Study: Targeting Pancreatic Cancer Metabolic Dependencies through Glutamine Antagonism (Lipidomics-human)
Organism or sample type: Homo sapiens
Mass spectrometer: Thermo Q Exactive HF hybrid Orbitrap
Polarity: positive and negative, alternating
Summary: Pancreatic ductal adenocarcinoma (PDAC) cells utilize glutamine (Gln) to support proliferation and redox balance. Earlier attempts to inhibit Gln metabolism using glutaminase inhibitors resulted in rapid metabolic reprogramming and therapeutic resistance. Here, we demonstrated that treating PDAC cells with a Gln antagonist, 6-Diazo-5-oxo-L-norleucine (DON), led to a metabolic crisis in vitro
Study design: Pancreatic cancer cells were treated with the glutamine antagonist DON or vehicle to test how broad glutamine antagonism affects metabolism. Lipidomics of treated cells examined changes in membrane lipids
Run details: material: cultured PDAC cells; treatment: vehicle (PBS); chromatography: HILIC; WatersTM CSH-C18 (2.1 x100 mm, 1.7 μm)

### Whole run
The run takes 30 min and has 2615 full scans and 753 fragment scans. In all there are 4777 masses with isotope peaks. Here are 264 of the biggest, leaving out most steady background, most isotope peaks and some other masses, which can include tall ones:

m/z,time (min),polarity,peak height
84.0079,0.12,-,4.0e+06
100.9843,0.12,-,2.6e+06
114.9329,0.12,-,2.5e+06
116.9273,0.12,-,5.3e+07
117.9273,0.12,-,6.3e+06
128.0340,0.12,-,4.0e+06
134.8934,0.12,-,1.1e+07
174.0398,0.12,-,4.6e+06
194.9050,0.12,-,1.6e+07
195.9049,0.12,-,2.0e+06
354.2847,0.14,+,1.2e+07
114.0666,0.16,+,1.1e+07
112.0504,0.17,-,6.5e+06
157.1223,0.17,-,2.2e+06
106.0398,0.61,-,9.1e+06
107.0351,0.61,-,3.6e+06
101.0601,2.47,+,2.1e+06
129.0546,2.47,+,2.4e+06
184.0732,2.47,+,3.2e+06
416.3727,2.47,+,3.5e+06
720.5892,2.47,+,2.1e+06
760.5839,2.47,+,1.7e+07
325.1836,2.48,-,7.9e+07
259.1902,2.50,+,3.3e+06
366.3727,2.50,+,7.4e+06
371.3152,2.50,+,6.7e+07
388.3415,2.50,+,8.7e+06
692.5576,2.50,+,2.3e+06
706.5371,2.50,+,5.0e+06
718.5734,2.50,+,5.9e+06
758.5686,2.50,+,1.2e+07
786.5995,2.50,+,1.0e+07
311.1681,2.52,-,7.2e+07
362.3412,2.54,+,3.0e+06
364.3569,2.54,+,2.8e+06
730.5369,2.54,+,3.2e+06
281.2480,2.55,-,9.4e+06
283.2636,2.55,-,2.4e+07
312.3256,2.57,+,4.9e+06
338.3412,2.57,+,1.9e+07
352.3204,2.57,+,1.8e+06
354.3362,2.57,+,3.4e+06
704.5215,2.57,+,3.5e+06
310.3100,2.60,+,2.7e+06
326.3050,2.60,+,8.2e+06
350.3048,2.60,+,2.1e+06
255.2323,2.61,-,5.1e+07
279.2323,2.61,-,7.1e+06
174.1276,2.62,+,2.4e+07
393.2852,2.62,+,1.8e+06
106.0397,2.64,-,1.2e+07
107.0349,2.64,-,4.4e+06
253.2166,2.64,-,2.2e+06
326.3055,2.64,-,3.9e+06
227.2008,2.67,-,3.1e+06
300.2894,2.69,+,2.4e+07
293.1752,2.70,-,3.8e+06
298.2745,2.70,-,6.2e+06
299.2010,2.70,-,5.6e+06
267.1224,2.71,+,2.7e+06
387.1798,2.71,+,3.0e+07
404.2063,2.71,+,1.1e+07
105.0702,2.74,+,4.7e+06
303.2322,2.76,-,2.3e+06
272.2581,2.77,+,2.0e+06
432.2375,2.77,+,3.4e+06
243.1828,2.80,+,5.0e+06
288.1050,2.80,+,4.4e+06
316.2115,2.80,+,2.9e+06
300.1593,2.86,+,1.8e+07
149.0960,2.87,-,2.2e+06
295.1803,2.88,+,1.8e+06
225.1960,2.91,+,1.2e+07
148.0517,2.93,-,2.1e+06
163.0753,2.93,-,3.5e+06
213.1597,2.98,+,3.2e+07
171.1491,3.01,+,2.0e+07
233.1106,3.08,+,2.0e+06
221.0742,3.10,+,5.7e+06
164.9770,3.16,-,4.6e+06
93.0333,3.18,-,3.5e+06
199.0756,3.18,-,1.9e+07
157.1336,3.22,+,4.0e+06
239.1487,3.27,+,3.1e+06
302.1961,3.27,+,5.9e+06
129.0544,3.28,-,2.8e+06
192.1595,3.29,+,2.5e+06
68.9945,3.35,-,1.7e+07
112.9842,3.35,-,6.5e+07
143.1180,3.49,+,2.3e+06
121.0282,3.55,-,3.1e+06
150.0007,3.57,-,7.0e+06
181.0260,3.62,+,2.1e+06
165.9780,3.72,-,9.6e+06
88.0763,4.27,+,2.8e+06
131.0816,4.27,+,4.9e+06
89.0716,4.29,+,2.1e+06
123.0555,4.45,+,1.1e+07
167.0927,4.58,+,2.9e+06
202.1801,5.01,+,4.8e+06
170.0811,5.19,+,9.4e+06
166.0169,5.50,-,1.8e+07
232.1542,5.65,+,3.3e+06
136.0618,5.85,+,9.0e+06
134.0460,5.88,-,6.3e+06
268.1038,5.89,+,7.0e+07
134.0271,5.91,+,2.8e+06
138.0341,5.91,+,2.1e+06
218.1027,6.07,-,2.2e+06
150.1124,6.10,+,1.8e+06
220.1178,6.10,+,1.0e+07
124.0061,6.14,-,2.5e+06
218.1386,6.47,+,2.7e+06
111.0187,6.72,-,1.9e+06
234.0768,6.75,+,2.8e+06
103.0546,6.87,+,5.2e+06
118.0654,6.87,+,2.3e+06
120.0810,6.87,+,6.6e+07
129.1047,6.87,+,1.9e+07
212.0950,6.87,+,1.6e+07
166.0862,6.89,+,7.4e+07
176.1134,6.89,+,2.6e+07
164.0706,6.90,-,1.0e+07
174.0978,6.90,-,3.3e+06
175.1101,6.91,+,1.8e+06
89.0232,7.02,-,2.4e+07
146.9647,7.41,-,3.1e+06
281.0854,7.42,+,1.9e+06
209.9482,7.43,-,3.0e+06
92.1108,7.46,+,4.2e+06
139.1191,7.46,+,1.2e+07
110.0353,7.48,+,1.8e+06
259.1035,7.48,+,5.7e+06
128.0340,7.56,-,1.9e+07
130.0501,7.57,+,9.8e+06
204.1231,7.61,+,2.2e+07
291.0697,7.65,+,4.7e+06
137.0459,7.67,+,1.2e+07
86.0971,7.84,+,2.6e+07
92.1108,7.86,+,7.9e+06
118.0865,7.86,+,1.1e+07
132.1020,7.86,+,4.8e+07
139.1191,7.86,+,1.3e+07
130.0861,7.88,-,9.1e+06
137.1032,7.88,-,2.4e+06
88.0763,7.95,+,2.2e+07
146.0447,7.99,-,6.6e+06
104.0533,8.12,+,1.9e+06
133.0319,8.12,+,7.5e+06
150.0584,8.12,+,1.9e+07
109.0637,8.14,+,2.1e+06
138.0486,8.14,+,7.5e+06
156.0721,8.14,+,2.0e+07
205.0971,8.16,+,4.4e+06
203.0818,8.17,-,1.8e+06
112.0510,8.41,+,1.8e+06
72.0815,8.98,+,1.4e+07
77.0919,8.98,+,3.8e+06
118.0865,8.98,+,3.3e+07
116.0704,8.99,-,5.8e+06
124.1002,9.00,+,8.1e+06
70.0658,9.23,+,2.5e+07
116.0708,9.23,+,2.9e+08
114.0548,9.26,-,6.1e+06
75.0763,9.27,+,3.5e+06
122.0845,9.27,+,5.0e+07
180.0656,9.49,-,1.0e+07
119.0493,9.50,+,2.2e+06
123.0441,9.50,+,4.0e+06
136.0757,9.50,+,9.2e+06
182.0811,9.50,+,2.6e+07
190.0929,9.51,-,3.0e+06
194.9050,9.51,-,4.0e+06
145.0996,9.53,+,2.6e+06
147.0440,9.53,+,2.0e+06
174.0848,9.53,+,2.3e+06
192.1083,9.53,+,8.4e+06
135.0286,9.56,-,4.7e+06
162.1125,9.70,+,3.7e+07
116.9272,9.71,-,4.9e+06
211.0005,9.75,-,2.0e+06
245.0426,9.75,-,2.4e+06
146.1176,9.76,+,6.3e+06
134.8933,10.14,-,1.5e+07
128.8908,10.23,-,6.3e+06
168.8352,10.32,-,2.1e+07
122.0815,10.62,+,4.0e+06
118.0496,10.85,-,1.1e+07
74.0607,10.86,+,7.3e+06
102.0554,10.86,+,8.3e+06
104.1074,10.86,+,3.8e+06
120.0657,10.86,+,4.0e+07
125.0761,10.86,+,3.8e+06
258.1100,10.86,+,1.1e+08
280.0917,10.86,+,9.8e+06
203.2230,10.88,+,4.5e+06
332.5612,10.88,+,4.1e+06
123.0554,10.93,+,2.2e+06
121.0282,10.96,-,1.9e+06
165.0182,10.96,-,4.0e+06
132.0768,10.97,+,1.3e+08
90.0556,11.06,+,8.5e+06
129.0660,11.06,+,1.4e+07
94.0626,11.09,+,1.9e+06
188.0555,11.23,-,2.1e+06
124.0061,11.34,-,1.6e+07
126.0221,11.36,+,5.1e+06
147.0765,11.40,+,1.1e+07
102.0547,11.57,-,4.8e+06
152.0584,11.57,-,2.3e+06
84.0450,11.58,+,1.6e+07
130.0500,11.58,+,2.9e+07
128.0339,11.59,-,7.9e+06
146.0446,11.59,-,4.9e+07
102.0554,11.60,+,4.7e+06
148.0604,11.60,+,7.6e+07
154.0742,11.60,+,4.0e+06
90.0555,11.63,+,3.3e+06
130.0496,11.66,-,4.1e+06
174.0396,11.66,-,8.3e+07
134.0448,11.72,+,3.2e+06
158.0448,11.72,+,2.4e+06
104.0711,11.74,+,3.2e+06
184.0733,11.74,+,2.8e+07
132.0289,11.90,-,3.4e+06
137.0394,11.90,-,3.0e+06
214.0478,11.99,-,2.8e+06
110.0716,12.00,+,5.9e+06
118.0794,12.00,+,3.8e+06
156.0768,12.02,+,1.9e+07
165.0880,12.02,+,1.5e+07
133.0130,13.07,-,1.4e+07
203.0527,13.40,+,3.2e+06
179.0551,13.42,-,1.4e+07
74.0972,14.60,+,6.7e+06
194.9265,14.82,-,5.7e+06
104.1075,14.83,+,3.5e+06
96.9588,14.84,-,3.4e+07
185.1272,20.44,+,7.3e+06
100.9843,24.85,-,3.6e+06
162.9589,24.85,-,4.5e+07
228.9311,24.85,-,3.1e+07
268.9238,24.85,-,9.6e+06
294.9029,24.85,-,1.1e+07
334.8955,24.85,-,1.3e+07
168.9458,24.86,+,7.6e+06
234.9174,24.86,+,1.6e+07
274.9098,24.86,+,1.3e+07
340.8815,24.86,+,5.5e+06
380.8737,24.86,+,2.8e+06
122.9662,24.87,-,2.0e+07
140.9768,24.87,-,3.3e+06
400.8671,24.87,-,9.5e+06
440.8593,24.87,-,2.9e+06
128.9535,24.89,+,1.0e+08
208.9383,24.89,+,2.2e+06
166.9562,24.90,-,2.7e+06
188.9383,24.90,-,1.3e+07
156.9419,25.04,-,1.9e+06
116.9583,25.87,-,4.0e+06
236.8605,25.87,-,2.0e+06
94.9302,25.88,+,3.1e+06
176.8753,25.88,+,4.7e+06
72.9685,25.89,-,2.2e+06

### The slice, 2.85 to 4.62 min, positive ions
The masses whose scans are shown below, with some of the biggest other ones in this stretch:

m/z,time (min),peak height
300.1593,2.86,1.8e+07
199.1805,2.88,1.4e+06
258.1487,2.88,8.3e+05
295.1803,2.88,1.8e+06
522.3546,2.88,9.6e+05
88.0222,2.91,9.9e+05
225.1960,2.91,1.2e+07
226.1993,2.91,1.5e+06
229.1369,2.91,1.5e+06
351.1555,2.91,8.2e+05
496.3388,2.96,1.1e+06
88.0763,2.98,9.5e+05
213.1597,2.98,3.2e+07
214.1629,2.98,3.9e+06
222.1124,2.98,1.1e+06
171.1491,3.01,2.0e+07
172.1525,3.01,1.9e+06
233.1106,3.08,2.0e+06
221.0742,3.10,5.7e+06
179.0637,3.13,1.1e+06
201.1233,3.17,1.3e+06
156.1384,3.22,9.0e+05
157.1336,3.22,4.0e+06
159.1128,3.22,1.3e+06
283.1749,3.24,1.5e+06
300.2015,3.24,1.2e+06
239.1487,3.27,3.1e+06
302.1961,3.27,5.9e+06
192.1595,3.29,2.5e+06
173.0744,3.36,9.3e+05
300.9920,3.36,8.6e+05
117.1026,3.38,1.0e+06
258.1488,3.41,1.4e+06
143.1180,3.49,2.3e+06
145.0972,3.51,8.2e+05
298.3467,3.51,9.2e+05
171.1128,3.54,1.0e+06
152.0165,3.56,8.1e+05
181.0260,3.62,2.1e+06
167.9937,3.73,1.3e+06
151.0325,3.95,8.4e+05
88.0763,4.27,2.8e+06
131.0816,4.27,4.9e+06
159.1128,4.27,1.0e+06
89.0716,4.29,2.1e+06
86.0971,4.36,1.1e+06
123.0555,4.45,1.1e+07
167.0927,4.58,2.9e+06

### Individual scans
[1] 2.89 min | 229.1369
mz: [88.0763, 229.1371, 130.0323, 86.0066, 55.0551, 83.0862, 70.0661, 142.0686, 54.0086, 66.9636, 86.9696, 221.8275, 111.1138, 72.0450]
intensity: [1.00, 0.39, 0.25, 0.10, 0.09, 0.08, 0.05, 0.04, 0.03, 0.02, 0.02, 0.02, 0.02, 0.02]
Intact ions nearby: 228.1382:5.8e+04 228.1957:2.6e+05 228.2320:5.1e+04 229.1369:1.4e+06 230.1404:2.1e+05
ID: Likely N-cyclohexylmorpholine-4-carbothioamide, S=C(NC1CCCCC1)N1CCOCC1 (C11H20N2OS, [M+H]+). Class: Oxazinanes.
Assigned peaks: 55.0551 C4H7+ | 70.0661 C4H8N+ | 83.0862 C6H11+ (piece *C1CCCCC1) | 86.0066 C3H4NS+ | 88.0763 C4H10NO+ (piece *N1CCOCC1) | 130.0323 C5H8NOS+ (piece *C(=S)N1CCOCC1) | 229.1371 precursor
Possible structures for C11H20N2OS [M+H]+ (probability): 73% N-cyclohexylmorpholine-4-carbothioamide, S=C(NC1CCCCC1)N1CCOCC1 | 27% other

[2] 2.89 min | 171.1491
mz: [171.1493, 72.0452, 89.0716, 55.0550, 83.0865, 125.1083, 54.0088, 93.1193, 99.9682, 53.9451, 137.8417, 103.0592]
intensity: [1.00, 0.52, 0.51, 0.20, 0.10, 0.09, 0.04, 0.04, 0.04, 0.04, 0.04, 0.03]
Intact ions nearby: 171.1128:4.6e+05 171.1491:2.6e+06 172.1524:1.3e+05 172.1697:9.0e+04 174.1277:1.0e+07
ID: Ion C9H19N2O+, likely [M+H]+ of C9H18N2O; structure open.
Assigned peaks: 55.0550 C4H7+ | 72.0452 C3H6NO+ loss of C6H13N | 83.0865 C6H11+ loss of C3H8N2O | 89.0716 C3H9N2O+ loss of C6H10 | 125.1083 C7H13N2+ loss of C2H6O | 171.1493 precursor
Possible structures for C9H18N2O [M+H]+ (probability): 23% 3-Cyclohexyl-1,1-dimethylurea, CN(C)C(=O)NC1CCCCC1 | 77% other

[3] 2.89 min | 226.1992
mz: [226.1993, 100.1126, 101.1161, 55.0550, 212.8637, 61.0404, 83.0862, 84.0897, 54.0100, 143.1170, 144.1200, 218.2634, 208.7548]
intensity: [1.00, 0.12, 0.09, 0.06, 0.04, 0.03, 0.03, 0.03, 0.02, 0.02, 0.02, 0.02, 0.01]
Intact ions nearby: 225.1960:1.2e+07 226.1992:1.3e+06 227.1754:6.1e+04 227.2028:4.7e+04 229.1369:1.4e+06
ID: C13H24N2O, seen as [M+H]+; assigned to Dicyclohexylurea, O=C(NC1CCCCC1)NC1CCCCC1. The selected precursor is its M+1 isotope peak.

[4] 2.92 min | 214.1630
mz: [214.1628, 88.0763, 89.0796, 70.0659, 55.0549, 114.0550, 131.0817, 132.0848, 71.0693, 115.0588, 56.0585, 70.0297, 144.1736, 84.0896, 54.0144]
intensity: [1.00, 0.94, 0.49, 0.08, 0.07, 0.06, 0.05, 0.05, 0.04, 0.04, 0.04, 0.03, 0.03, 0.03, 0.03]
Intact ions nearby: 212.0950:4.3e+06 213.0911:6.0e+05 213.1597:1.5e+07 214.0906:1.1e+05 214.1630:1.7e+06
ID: Ion C11H21N2O2+, likely [M+H]+ of C11H20N2O2; structure open. The selected precursor is its M+1 isotope peak.

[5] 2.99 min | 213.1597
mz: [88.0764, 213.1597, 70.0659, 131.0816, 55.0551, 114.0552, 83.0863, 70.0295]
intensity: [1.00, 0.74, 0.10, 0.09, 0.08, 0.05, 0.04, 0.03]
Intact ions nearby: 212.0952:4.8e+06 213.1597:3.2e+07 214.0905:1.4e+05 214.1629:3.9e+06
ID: Composition C11H21N2O2+; not identified further. Class: Oxazinanes.
Assigned peaks: 55.0551 C4H7+ | 70.0659 C4H8N+ | 83.0863 C6H11+ | 88.0764 C4H10NO+ | 114.0552 C5H8NO2+ loss of C6H13N | 131.0816 C5H11N2O2+ loss of C6H10 | 213.1597 precursor

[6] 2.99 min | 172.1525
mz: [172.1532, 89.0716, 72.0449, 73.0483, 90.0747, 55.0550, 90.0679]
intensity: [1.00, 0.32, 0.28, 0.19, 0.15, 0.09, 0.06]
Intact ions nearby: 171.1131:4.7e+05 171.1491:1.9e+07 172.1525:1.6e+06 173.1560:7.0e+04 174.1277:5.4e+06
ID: Ion C9H19N2O+, likely [M+H]+ of C9H18N2O; structure open. The selected precursor is its M+1 isotope peak.

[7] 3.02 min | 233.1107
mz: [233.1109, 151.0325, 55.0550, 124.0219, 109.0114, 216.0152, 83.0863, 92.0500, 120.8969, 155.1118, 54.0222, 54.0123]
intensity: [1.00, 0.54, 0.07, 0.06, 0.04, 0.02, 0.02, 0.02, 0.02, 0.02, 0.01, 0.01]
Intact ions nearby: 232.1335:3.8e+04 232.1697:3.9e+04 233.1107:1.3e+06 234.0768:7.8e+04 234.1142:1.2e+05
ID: Likely N-Cyclohexyl-1,3-benzothiazol-2-amine, c1ccc2sc(NC3CCCCC3)nc2c1 (C13H16N2S, [M+H]+).
Assigned peaks: 55.0550 C4H7+ | 83.0863 C6H11+ (piece *C1CCCCC1) | 109.0114 C6H5S+ | 124.0219 C6H6NS+ | 151.0325 C7H7N2S+ (piece *Nc1nc2ccccc2s1) | 233.1109 precursor
Possible structures for C13H16N2S [M+H]+ (probability): 76% N-Cyclohexyl-1,3-benzothiazol-2-amine, c1ccc2sc(NC3CCCCC3)nc2c1 | 24% other

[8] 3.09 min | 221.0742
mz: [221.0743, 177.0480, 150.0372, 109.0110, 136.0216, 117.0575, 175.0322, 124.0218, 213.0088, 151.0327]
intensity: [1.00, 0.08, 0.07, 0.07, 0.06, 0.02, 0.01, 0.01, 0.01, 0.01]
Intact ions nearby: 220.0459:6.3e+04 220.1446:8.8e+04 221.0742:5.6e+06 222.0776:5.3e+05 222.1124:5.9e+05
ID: [M+H]+, C11H12N2OS, c1ccc2sc(N3CCOCC3)nc2c1, 2-(4-Morpholinyl)benzothiazole [level 2].
Assigned peaks: 109.0110 C6H5S+ | 117.0575 C8H7N+• | 124.0218 C6H6NS+ loss of C5H7NO | 136.0216 C7H6NS+ (piece *c1nc2ccccc2s1) | 150.0372 C8H8NS+ loss of C3H5NO | 175.0322 C9H7N2S+ loss of C2H6O | 177.0480 C9H9N2S+ loss of C2H4O | 221.0743 precursor

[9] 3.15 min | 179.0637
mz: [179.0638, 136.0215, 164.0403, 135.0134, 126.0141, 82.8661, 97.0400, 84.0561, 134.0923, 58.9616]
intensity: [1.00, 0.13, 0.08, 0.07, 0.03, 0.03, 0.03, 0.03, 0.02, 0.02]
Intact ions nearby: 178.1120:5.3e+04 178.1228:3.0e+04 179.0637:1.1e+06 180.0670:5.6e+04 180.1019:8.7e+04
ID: Tentative composition C9H11N2S+.
Assigned peaks: 135.0134 C7H5NS+• | 136.0215 C7H6NS+ loss of C2H5N | 164.0403 C8H8N2S+• | 179.0638 precursor

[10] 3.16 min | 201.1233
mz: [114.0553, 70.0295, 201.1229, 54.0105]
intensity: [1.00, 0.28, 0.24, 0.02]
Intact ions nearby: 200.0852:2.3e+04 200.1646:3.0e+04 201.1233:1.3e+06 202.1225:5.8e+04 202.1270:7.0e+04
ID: Ion C9H17N2O3+, likely [M+H]+ of C9H16N2O3; structure open.
Assigned peaks: 70.0295 C3H4NO+ | 114.0553 C5H8NO2+ loss of C4H9NO | 201.1229 precursor
Possible structures for C9H16N2O3 [M+H]+ (probability): 35% dimorpholin-4-ylmethanone, O=C(N1CCOCC1)N1CCOCC1 | 65% other

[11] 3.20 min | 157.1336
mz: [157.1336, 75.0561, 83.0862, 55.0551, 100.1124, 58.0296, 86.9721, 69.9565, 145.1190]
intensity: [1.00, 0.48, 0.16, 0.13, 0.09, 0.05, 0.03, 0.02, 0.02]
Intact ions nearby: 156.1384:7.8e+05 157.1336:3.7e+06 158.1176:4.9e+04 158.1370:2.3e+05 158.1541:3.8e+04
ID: Tentatively 1-cyclohexyl-3-methylurea, CNC(=O)NC1CCCCC1 (C8H16N2O, [M+H]+).
Assigned peaks: 55.0551 C4H7+ | 58.0296 C2H4NO+ loss of C6H13N | 75.0561 C2H7N2O+ loss of C6H10 | 83.0862 C6H11+ loss of C2H6N2O | 100.1124 C6H14N+ loss of C2H3NO | 157.1336 precursor
Possible structures for C8H16N2O [M+H]+ (probability): 60% 1-cyclohexyl-3-methylurea, CNC(=O)NC1CCCCC1 | 40% other

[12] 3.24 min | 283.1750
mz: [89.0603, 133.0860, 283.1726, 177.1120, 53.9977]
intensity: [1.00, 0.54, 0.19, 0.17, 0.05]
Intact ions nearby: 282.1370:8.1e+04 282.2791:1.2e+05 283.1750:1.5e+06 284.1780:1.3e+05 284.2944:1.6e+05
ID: C12H26O7, seen as [M+H]+; assigned to Hexaethylene glycol, OCCOCCOCCOCCOCCOCCO.
Assigned peaks: 89.0603 C4H9O2+ (piece *CCOCCO) | 133.0860 C6H13O3+ (piece *CCOCCOCCO) | 177.1120 C8H17O4+ (piece *CCOCCOCCOCCO)
Possible structures for C12H26O7 [M+H]+ (probability): 94% Hexaethylene glycol, OCCOCCOCCOCCOCCOCCO | 6% other

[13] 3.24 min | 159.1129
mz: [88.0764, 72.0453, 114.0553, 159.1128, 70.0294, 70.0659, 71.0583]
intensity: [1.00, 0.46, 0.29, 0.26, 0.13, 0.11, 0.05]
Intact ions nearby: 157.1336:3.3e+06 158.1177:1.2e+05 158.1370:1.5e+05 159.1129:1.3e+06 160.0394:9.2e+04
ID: Ion C7H15N2O2+, likely [M+H]+ of C7H14N2O2; structure open.
Assigned peaks: 70.0294 C3H4NO+ loss of C4H11NO | 70.0659 C4H8N+ loss of C3H7NO2 | 72.0453 C3H6NO+ loss of C4H9NO | 88.0764 C4H10NO+ loss of C3H5NO | 114.0553 C5H8NO2+ loss of C2H7N | 159.1128 precursor
Possible structures for C7H14N2O2 [M+H]+ (probability): 35% N-ethylmorpholine-4-carboxamide, CCNC(=O)N1CCOCC1 | 65% other

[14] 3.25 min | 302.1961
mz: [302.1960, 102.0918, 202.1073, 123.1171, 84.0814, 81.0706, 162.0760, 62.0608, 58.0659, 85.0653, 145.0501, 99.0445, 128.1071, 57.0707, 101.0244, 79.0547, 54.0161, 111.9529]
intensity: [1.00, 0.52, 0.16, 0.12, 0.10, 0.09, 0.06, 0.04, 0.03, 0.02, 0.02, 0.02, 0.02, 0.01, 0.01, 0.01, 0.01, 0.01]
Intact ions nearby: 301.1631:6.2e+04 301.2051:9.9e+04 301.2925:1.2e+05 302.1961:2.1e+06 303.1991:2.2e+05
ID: [M+H]+ of C15H27NO5; a weak lead is CC1(C)CC(OC(=O)CCC(=O)O)CC(C)(C)N1CCO or something close to it.
Assigned peaks: 58.0659 C3H8N+ | 62.0608 C2H8NO+ | 81.0706 C6H9+ | 84.0814 C5H10N+ | 85.0653 C5H9O+ | 99.0445 C5H7O2+ | 102.0918 C5H12NO+ | 123.1171 C9H15+ | 145.0501 C6H9O4+ | 162.0760 C6H12NO4+ | 202.1073 C9H16NO4+ | 302.1960 precursor

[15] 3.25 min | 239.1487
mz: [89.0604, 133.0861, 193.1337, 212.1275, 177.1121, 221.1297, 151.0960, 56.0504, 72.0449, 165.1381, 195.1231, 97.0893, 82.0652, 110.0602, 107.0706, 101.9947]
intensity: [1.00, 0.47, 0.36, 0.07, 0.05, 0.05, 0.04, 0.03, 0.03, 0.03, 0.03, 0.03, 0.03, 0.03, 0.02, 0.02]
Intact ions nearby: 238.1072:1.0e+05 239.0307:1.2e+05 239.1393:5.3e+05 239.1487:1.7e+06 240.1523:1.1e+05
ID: Tentatively pentaethylene glycol, OCCOCCOCCOCCOCCO (C10H22O6, [M+H]+). This scan alone may not settle the call.
Assigned peaks: 89.0604 C4H9O2+ | 133.0861 C6H13O3+ | 177.1121 C8H17O4+ loss of C2H6O2
Possible structures for C10H22O6 [M+H]+ (probability): 56% pentaethylene glycol, OCCOCCOCCOCCOCCO | 44% other

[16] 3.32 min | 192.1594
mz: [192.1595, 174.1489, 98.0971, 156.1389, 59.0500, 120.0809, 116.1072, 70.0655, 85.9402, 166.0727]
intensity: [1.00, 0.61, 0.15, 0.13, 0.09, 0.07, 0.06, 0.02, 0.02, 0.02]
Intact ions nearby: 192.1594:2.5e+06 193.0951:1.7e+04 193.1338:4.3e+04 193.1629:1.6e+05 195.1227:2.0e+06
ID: Level 2: Triisopropanolamine | C9H21NO3 | [M+H]+ | CC(O)CN(CC(C)O)CC(C)O.
Assigned peaks: 59.0500 C3H7O+ | 98.0971 C6H12N+ | 116.1072 C6H14NO+ loss of C3H8O2 | 156.1389 C9H18NO+ loss of 2 H2O | 174.1489 C9H20NO2+ loss of H2O | 192.1595 precursor

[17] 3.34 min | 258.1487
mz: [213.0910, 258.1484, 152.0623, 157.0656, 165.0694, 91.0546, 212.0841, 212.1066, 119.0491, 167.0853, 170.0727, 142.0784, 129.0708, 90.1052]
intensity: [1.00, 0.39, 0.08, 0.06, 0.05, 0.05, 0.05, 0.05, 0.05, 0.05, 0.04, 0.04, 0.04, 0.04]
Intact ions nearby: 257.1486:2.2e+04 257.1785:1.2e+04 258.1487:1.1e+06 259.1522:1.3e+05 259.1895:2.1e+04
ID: Tentative composition C16H20NO2+.
Assigned peaks: 91.0546 C7H7+ | 119.0491 C8H7O+ | 157.0656 C11H9O+ | 165.0694 C13H9+ | 167.0853 C13H11+ loss of C3H9NO2 | 213.0910 C14H13O2+ loss of C2H7N | 258.1484 precursor

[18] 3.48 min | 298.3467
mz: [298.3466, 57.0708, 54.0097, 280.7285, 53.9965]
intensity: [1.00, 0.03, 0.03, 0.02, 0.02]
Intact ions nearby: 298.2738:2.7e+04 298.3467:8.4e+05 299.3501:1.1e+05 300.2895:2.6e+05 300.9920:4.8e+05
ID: Composition C20H44N+; not identified further.

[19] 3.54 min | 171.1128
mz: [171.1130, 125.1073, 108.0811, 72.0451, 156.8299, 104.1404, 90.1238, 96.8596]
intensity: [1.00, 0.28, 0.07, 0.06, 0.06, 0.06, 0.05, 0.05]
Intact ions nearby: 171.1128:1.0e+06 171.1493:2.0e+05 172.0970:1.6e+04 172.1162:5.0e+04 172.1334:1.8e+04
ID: Composition C8H15N2O2+; not identified further.
Assigned peaks: 72.0451 C3H6NO+ loss of C5H9NO | 108.0811 C7H10N+ loss of CH5NO2 | 125.1073 C7H13N2+ loss of CH2O2 | 171.1130 precursor
Possible structures for C8H14N2O2 [M+H]+ (probability): 14% O=C(O)C1NCCN2CCCC12 | 3% 2-(aminomethyl)-4-(2-methylpropyl)-4H-1,3-oxazol-5-one, CC(C)CC1N=C(CN)OC1=O | 83% other

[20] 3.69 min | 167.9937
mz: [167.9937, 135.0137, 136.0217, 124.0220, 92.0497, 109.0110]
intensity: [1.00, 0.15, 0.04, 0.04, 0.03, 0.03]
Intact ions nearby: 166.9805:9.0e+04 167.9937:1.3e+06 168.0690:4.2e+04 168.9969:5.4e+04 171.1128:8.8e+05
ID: Ion C7H6NS2+, likely [M+H]+ of C7H5NS2; structure open.
Assigned peaks: 92.0497 C6H6N+ loss of CS2 | 109.0110 C6H5S+ loss of CHNS | 124.0220 C6H6NS+ loss of CS | 135.0137 C7H5NS+• | 136.0217 C7H6NS+ loss of S | 167.9937 precursor
Possible structures for C7H5NS2 [M+H]+ (probability): 48% 2-Mercaptobenzothiazole, Sc1nc2ccccc2s1 | 3% 1,2,4-benzodithiazine, C1=Nc2ccccc2SS1 | 49% other

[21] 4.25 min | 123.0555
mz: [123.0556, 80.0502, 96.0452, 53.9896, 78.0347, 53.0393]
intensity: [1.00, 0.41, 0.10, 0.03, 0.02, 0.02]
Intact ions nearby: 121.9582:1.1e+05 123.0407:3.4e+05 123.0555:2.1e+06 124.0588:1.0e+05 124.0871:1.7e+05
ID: Ion C6H7N2O+, likely [M+H]+ of C6H6N2O; structure open.
Assigned peaks: 53.0393 C4H5+ loss of C2H2N2O | 78.0347 C5H4N+ loss of CH3NO | 80.0502 C5H6N+ loss of HNCO | 96.0452 C5H6NO+ loss of HCN | 123.0556 precursor
Possible structures for C6H6N2O [M+H]+ (probability): 41% Nicotinamide, NC(=O)c1cccnc1 | 20% Isonicotinamide, NC(=O)c1ccncc1 | 39% other

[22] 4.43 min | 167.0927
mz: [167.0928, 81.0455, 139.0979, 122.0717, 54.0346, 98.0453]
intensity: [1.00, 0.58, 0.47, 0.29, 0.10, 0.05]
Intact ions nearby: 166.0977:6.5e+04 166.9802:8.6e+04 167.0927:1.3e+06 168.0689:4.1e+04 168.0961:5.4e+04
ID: Tentatively 4-amino-5-formamidomethyl-2-methylpyrimidine, Cc1ncc(CNC=O)c(N)n1 (C7H10N4O, [M+H]+).
Assigned peaks: 54.0346 C3H4N+ | 81.0455 C4H5N2+ loss of C3H6N2O | 122.0717 C6H8N3+ loss of CH3NO | 139.0979 C6H11N4+ loss of CO | 167.0928 precursor
Possible structures for C7H10N4O [M+H]+ (probability): 66% 4-amino-5-formamidomethyl-2-methylpyrimidine, Cc1ncc(CNC=O)c(N)n1 | 34% other

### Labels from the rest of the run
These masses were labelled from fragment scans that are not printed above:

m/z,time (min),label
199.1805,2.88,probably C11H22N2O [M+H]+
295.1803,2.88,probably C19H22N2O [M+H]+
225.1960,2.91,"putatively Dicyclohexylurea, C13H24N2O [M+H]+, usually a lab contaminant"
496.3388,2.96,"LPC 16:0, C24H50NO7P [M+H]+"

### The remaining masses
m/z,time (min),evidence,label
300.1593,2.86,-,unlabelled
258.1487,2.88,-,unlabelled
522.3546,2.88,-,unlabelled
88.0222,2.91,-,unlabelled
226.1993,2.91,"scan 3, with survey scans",probably an isotope peak of 225.1960
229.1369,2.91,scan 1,"likely N-cyclohexylmorpholine-4-carbothioamide, C11H20N2OS [M+H]+, usually a lab contaminant"
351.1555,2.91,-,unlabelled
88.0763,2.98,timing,probably an in-source fragment of the molecule that gives 213.1597 (C11H21N2O2+)
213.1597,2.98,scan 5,C11H21N2O2+
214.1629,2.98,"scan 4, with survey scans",probably an isotope peak of 213.1597
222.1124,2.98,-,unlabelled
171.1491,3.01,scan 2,probably C9H18N2O [M+H]+
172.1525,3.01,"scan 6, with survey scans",probably an isotope peak of 171.1491
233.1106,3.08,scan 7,"likely N-Cyclohexyl-1,3-benzothiazol-2-amine, C13H16N2S [M+H]+, usually a lab contaminant"
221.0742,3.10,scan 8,"putatively 2-(4-Morpholinyl)benzothiazole, C11H12N2OS [M+H]+, usually a lab contaminant"
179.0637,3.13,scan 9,tentatively C9H11N2S+
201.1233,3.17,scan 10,probably C9H16N2O3 [M+H]+
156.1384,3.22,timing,"probably [M+H-2H2O]+ of the molecule that gives 192.1595 (putatively Triisopropanolamine), usually a lab contaminant"
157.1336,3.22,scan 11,"tentatively 1-cyclohexyl-3-methylurea, C8H16N2O [M+H]+, usually a lab contaminant"
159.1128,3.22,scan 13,probably C7H14N2O2 [M+H]+
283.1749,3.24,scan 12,"Hexaethylene glycol, C12H26O7 [M+H]+, usually a lab contaminant"
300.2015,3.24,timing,"probably [M+NH4]+ of the molecule that gives 283.1749 (Hexaethylene glycol), usually a lab contaminant"
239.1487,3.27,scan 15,"tentatively pentaethylene glycol, C10H22O6 [M+H]+, usually a lab contaminant"
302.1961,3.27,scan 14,"tentatively CC1(C)CC(OC(=O)CCC(=O)O)CC(C)(C)N1CCO or an isomer, C15H27NO5 [M+H]+, usually a lab contaminant"
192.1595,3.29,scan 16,"putatively Triisopropanolamine, C9H21NO3 [M+H]+, usually a lab contaminant"
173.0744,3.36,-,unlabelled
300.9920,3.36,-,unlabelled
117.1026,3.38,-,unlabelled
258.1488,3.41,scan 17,tentatively C16H20NO2+
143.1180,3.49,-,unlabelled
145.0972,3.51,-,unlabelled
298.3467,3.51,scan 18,probably C20H44N+
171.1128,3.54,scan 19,C8H15N2O2+
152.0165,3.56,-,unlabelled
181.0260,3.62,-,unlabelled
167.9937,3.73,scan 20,probably C7H5NS2 [M+H]+
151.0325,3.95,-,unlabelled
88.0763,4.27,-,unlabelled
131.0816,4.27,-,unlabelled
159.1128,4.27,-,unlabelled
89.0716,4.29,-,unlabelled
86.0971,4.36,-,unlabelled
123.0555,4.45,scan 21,probably C6H6N2O [M+H]+
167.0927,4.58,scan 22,"tentatively 4-amino-5-formamidomethyl-2-methylpyrimidine, C7H10N4O [M+H]+"

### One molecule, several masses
- At 3.24 min, 2 masses probably come from one molecule, Hexaethylene glycol (C12H26O7), usually a lab contaminant: 283.1749 [M+H]+ and 300.2015 [M+NH4]+.
- At 3.29 min, 2 masses probably come from one molecule, putatively Triisopropanolamine (C9H21NO3), usually a lab contaminant: 192.1595 [M+H]+ and 156.1384 [M+H-2H2O]+.